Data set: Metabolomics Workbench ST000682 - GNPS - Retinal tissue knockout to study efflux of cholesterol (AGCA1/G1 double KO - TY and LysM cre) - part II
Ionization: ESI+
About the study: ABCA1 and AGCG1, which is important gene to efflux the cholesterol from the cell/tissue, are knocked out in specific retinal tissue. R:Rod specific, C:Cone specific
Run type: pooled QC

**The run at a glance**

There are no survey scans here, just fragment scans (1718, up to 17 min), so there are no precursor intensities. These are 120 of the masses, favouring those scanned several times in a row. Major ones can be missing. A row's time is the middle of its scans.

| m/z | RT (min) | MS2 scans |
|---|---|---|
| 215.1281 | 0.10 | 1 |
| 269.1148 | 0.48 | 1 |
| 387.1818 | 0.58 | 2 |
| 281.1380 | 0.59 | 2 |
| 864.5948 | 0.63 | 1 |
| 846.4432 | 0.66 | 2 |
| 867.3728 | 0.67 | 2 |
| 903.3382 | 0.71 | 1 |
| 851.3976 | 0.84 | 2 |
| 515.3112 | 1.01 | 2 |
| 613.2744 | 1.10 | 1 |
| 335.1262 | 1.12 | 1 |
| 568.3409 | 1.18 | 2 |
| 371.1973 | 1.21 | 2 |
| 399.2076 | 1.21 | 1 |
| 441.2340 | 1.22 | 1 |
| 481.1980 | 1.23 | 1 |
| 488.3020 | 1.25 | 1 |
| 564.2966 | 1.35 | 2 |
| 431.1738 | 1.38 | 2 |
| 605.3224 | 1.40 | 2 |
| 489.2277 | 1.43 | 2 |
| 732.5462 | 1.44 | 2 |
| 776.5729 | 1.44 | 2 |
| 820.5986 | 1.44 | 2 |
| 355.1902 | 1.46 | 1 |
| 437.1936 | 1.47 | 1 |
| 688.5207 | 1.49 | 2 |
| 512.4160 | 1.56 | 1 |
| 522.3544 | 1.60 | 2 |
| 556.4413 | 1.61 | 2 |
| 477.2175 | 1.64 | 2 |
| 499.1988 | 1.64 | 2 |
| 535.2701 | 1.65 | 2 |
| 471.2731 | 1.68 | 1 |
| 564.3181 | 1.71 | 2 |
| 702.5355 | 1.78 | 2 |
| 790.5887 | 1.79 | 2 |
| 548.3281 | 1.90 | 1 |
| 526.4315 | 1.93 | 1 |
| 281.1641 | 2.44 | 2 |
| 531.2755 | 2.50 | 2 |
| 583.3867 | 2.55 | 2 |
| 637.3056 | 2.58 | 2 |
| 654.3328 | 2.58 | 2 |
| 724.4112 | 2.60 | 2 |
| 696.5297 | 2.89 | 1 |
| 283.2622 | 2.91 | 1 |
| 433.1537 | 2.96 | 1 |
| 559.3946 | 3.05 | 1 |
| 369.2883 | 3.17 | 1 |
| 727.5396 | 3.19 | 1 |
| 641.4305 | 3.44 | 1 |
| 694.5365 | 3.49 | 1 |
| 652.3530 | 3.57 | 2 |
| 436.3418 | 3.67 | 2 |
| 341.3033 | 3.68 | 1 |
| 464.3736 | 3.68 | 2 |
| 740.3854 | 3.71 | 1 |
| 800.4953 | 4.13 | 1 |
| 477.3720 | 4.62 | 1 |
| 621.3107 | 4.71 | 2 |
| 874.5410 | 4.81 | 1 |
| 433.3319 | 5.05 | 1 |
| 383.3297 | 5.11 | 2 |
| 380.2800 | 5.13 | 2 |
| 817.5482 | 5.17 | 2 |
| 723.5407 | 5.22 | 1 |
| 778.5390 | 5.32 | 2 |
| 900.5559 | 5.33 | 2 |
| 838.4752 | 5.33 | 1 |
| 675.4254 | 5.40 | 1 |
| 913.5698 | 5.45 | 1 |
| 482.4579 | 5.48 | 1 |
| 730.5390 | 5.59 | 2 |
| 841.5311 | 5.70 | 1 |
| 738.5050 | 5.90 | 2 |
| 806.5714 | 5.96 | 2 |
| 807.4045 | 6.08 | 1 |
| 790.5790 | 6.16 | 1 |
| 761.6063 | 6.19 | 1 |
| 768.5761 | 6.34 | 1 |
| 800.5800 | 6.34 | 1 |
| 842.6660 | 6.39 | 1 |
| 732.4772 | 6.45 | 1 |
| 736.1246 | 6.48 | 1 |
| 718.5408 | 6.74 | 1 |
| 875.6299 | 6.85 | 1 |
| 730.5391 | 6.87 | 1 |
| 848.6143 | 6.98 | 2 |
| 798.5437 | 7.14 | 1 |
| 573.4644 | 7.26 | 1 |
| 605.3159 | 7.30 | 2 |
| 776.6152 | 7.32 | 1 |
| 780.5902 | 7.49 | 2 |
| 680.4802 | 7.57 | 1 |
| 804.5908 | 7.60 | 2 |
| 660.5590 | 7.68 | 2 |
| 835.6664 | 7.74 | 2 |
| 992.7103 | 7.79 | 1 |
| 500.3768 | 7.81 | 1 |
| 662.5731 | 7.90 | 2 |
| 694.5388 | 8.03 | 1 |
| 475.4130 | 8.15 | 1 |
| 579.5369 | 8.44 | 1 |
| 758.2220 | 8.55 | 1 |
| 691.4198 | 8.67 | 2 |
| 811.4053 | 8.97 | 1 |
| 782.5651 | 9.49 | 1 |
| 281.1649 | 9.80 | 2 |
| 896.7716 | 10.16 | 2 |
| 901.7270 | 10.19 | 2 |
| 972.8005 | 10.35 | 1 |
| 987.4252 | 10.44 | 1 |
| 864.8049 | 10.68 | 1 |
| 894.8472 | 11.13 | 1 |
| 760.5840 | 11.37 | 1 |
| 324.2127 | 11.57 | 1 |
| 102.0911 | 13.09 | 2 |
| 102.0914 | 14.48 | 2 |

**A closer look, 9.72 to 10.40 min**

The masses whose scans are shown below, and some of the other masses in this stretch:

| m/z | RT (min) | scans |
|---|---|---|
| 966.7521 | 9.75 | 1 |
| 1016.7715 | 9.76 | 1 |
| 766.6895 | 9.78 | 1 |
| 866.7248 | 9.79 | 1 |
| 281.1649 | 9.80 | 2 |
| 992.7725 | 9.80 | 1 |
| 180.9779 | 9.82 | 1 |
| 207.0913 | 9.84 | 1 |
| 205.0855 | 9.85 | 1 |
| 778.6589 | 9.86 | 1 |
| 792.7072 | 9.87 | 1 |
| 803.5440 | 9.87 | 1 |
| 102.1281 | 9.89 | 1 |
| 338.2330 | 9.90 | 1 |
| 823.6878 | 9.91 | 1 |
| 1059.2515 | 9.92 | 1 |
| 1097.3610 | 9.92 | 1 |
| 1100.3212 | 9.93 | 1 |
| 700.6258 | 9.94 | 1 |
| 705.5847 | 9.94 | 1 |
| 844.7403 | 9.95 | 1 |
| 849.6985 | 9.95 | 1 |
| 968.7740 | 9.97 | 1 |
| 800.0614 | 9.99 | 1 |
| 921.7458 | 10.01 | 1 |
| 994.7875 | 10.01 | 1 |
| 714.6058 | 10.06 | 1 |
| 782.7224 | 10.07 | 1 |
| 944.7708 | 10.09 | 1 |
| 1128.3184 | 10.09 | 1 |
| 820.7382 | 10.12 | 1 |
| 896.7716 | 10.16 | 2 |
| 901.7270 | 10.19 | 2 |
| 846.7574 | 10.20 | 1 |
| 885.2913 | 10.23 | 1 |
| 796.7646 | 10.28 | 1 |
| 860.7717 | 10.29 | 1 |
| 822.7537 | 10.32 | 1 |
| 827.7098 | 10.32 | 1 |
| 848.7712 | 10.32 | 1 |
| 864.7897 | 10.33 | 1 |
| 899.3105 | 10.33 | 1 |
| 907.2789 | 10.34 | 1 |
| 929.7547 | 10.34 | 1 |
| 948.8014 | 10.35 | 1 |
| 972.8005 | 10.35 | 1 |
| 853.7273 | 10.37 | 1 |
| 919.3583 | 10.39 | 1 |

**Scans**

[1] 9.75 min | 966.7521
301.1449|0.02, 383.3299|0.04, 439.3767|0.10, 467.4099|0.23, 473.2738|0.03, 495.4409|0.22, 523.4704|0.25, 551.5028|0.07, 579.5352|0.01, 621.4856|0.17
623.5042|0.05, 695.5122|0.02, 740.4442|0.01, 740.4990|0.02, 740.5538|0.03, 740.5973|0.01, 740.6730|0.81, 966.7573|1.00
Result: Ion formula probably C63H100NO6+.

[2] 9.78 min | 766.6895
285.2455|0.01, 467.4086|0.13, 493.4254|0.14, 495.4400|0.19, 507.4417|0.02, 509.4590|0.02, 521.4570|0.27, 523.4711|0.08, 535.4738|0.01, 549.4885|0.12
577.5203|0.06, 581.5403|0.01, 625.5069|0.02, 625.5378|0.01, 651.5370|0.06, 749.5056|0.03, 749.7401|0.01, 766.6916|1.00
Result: Fragments: 521.4570 C33H61O4+, 495.4400 C31H59O4+, 493.4254 C31H57O4+. Level 3: TG 44:1 | C47H88O6 | [M+NH4]+. Sum composition; the individual chains are not resolved.

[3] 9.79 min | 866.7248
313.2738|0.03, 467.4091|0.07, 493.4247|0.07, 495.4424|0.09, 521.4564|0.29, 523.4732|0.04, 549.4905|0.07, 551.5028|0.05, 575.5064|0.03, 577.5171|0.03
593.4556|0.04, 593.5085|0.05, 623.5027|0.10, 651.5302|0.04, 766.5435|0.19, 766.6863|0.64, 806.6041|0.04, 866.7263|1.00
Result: Peaks explained: 766.6863 C54H88NO+, 623.5027 C41H67O4+, 521.4564 C33H61O4+, 495.4424 C31H59O4+, 493.4247 C31H57O4+, 467.4091 C29H55O4+. Ion formula probably C55H96NO6+.

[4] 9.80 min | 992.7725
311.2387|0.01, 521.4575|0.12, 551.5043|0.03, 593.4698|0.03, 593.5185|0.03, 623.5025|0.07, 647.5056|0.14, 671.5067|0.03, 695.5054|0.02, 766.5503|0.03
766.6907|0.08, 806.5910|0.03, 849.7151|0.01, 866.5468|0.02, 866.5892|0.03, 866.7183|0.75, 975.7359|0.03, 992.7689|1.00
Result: Ion formula probably C65H102NO6+. Class: Glycerolipids.

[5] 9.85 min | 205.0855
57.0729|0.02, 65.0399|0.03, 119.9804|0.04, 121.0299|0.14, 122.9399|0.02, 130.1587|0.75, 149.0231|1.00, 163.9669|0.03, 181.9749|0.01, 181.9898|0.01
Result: [M+H-H2O]+ of C12H14O4; best candidate, uncertain: Monobutyl phthalate, CCCCOC(=O)c1ccccc1C(=O)O. Class: Benzene and substituted derivatives.
Possible structures for C12H14O4 [M+H-H2O]+ (probability):
- Monobutyl phthalate, CCCCOC(=O)c1ccccc1C(=O)O, p=52%
- none of these, p=48%

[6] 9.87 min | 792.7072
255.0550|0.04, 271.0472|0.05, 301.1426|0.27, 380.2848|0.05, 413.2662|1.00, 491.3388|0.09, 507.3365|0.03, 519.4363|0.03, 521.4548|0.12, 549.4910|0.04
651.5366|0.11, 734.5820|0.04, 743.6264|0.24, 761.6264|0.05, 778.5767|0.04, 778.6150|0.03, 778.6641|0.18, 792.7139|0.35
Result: Ion formula probably C49H94NO6+.

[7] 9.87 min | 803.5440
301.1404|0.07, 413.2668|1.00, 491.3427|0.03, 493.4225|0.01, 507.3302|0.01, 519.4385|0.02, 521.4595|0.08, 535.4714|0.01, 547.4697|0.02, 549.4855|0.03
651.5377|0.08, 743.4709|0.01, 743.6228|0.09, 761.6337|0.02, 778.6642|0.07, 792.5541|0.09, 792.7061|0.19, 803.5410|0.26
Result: Fragments: 651.5377 C43H71O4+, 521.4595 C33H61O4+, 301.1404 C16H22NaO4+. Ion formula probably C48H76NaO8+.

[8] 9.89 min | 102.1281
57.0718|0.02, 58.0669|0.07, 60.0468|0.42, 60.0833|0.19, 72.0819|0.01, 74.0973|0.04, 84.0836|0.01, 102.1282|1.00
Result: Ion formula probably C6H16N+.

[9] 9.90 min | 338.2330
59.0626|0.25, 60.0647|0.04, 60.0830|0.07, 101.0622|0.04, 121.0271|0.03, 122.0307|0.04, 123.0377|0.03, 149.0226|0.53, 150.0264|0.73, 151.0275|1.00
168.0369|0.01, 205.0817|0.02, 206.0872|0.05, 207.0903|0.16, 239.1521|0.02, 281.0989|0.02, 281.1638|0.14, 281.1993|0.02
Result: Ion formula probably C19H32NO4+.

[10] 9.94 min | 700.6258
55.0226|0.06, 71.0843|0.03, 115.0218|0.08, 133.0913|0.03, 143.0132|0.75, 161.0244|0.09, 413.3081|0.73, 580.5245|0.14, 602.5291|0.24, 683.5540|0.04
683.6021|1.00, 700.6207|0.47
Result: [M+NH4]+ of C42H82O4S; a weak lead is octadecyl 3-(3-octadecoxy-3-oxopropyl)sulfanylpropanoate, CCCCCCCCCCCCCCCCCCOC(=O)CCSCCC(=O)OCCCCCCCCCCCCCCCCCC or something close to it.

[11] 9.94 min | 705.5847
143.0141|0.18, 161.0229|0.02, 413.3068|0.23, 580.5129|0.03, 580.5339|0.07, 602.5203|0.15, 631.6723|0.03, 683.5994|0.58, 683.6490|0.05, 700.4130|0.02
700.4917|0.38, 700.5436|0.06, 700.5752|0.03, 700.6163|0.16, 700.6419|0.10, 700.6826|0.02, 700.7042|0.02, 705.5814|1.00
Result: Appears at about the same time as scan 10, and the two masses fit one molecule, C42H82O4S, as [M+NH4]+ there and [M+Na]+ here. So this ion is probably C42H82NaO4S+.

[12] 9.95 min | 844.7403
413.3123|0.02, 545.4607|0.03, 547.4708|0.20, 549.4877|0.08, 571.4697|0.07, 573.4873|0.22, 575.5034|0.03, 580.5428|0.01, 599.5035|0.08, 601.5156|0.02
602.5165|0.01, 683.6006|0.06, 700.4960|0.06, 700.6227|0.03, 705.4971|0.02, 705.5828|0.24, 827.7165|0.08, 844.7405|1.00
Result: triacylglycerol; TG 50:4; C53H94O6; [M+NH4]+.

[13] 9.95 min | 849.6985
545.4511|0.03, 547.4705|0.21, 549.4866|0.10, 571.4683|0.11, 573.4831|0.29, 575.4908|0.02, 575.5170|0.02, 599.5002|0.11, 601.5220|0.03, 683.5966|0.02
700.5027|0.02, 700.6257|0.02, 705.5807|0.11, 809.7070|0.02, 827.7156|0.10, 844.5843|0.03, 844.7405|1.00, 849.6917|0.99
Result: Comes out with scan 12, and the two masses fit one molecule, C53H94O6, as [M+NH4]+ there and [M+Na]+ here. So this ion is probably C53H94NaO6+.

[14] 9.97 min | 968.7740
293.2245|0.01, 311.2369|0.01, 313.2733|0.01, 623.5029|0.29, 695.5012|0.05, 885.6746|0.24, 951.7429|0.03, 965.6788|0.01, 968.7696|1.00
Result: triacylglycerol; TG 60:12; C63H98O6; [M+NH4]+.

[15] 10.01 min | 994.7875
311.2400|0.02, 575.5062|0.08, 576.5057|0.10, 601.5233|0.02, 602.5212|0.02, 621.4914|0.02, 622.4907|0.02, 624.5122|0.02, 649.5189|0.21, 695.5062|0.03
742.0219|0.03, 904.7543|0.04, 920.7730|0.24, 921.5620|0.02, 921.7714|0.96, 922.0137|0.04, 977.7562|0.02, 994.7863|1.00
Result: The ion is C65H104NO6+. Class: Glycerolipids.

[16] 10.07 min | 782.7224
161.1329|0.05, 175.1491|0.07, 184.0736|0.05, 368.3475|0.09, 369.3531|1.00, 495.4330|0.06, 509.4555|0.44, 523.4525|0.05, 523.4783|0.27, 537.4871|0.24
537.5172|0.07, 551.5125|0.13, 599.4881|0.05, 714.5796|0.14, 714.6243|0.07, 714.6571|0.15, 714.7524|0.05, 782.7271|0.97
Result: Fragment formulas: 537.4871 C34H65O4+, 509.4555 C32H61O4+, 369.3531 C27H45+. Ion formula probably C48H96NO6+.

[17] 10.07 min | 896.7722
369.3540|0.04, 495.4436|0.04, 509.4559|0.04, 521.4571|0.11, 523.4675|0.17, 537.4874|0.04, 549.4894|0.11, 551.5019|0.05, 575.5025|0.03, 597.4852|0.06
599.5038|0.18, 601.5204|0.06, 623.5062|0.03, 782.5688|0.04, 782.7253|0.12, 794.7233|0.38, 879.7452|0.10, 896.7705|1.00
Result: The ion is C57H102NO6+.

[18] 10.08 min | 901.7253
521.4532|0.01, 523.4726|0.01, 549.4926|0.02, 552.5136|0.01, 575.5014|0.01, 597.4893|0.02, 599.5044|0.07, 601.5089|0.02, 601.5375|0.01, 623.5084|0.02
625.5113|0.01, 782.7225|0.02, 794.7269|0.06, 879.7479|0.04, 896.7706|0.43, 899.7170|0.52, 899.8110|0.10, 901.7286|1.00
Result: The ion is C57H98NaO6+. Another ion of the same compound would help confirm this.

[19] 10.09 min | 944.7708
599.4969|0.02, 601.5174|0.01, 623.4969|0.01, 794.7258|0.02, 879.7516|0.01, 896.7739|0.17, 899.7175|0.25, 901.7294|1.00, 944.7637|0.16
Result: Ion formula probably C61H102NO6+.

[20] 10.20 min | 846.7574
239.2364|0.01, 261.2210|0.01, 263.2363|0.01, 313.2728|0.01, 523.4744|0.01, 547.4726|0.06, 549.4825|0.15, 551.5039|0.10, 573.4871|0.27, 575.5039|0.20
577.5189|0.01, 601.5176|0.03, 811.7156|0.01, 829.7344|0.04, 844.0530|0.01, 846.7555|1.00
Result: Fragment formulas: 575.5039 C37H67O4+, 573.4871 C37H65O4+, 551.5039 C35H67O4+. triacylglycerol; TG 50:3; C53H96O6; [M+NH4]+. Only the total of carbons and double bonds is known.

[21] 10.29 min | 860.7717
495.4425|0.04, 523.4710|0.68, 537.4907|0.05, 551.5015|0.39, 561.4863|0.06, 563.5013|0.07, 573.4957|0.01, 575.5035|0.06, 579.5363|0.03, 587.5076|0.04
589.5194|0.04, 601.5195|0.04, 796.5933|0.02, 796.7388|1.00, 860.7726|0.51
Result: Assigned ions: 796.7388 C49H98NO6+, 551.5015 C35H67O4+, 523.4710 C33H63O4+. Ion formula probably C54H102NO6+. Class: Glycerolipids.

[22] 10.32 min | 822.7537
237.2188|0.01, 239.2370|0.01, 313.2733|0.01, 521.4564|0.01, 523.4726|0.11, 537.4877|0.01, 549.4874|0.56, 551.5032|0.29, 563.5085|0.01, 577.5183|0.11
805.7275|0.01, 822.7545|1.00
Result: Peaks explained: 577.5183 C37H69O4+, 551.5032 C35H67O4+, 549.4874 C35H65O4+, 523.4726 C33H63O4+. triacylglycerol; TG 48:1; C51H96O6; [M+NH4]+. Only the total of carbons and double bonds is known.

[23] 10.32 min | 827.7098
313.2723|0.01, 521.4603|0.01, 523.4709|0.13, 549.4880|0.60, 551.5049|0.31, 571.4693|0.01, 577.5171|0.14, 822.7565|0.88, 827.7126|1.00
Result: Appears at about the same time as scan 22, and the two masses fit one molecule, C51H96O6, as [M+NH4]+ there and [M+Na]+ here. So this ion is probably C51H96NaO6+.

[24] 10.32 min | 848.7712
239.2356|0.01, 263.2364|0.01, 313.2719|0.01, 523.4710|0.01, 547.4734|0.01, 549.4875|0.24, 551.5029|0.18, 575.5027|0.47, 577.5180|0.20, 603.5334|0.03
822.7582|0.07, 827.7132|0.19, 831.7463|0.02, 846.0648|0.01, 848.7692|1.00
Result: Level 3: TG 50:2 | C53H98O6 | [M+NH4]+.

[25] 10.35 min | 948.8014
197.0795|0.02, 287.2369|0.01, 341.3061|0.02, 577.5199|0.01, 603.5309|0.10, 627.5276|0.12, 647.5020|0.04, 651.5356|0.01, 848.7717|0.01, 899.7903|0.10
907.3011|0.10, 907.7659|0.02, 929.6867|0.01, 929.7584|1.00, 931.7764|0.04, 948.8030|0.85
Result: Peaks explained: 931.7764 C61H103O6+, 603.5309 C39H71O4+. The ion is C61H106NO6+. Much of the strong signal is not assigned to this ion.

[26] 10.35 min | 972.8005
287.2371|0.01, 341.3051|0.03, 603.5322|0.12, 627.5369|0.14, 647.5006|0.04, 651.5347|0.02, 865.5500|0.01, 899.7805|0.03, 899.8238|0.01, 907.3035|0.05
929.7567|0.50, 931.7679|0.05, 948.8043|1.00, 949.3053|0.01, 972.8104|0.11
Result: Fragments: 929.7567 C61H101O6+, 647.5006 C43H67O4+, 603.5322 C39H71O4+. Ion formula probably C63H106NO6+.

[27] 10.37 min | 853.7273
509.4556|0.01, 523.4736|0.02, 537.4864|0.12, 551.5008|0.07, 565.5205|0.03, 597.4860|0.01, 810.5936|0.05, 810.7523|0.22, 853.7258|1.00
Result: Comes out with scan 24, and the two masses fit one molecule, C53H98O6, as [M+NH4]+ there and [M+Na]+ here. That would make the ion C53H98NaO6+.

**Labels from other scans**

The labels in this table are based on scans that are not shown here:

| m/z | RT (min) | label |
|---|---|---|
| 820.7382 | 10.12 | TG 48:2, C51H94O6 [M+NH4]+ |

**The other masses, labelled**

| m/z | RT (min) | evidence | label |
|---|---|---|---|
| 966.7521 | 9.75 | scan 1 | tentatively C63H100NO6+ |
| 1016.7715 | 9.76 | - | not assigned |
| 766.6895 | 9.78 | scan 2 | TG 44:1, C47H88O6 [M+NH4]+ |
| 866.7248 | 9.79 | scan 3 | tentatively C55H96NO6+ |
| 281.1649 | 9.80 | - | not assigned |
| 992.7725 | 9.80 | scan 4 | tentatively C65H102NO6+ |
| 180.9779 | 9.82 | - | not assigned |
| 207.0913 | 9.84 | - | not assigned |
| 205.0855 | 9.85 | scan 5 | tentatively Monobutyl phthalate, C12H14O4 [M+H-H2O]+, usually a lab contaminant |
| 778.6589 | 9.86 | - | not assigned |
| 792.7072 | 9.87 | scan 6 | tentatively C49H94NO6+ |
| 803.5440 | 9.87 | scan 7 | tentatively C48H76NaO8+ |
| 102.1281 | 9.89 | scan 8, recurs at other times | tentatively C6H16N+ (perhaps background, or a peak's tail) |
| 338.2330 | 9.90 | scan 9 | tentatively C19H32NO4+ |
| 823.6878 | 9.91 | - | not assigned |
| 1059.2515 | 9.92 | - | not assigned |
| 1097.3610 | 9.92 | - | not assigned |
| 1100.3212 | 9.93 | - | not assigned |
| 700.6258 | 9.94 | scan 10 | tentatively octadecyl 3-(3-octadecoxy-3-oxopropyl)sulfanylpropanoate or an isomer, C42H82O4S [M+NH4]+, usually a lab contaminant |
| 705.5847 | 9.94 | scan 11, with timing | probably [M+Na]+ of the molecule that gives 700.6258 (C42H82O4S), usually a lab contaminant |
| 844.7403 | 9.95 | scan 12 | TG 50:4, C53H94O6 [M+NH4]+ |
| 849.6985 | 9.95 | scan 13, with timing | probably [M+Na]+ of the molecule that gives 844.7403 (TG 50:4) |
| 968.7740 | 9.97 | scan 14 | TG 60:12, C63H98O6 [M+NH4]+ |
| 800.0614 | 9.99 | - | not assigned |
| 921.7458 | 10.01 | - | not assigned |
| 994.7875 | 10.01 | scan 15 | C65H104NO6+ |
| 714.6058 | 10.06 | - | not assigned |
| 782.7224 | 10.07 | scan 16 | tentatively C48H96NO6+ |
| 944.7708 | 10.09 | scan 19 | tentatively C61H102NO6+ |
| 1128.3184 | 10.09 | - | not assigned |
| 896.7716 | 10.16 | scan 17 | C57H102NO6+ |
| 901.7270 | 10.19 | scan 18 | probably C57H98NaO6+ |
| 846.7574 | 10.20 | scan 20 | TG 50:3, C53H96O6 [M+NH4]+ |
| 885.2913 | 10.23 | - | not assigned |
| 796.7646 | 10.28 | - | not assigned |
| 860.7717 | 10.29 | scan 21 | tentatively C54H102NO6+ |
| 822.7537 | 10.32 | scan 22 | TG 48:1, C51H96O6 [M+NH4]+ |
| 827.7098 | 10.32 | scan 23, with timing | probably [M+Na]+ of the molecule that gives 822.7537 (TG 48:1) |
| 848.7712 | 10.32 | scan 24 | TG 50:2, C53H98O6 [M+NH4]+ |
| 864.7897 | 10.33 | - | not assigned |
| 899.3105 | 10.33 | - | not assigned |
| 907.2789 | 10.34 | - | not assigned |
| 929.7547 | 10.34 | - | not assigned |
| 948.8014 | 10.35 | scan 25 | probably C61H106NO6+ (the spectrum may be mixed) |
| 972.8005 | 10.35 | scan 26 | tentatively C63H106NO6+ |
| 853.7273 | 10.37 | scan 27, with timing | probably [M+Na]+ of the molecule that gives 848.7712 (TG 50:2) |
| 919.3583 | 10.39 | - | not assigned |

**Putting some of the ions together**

- At 9.94 min, 2 masses probably come from one molecule, tentatively octadecyl 3-(3-octadecoxy-3-oxopropyl)sulfanylpropanoate or an isomer (C42H82O4S), usually a lab contaminant: 700.6258 [M+NH4]+ and 705.5847 [M+Na]+.
- At 9.95 min, 2 masses probably come from one molecule, TG 50:4 (C53H94O6): 844.7403 [M+NH4]+ and 849.6985 [M+Na]+.
- At 10.32 min, 2 masses probably come from one molecule, TG 48:1 (C51H96O6): 822.7537 [M+NH4]+ and 827.7098 [M+Na]+.
- At 10.32 min, 2 masses probably come from one molecule, TG 50:2 (C53H98O6): 848.7712 [M+NH4]+ and 853.7273 [M+Na]+.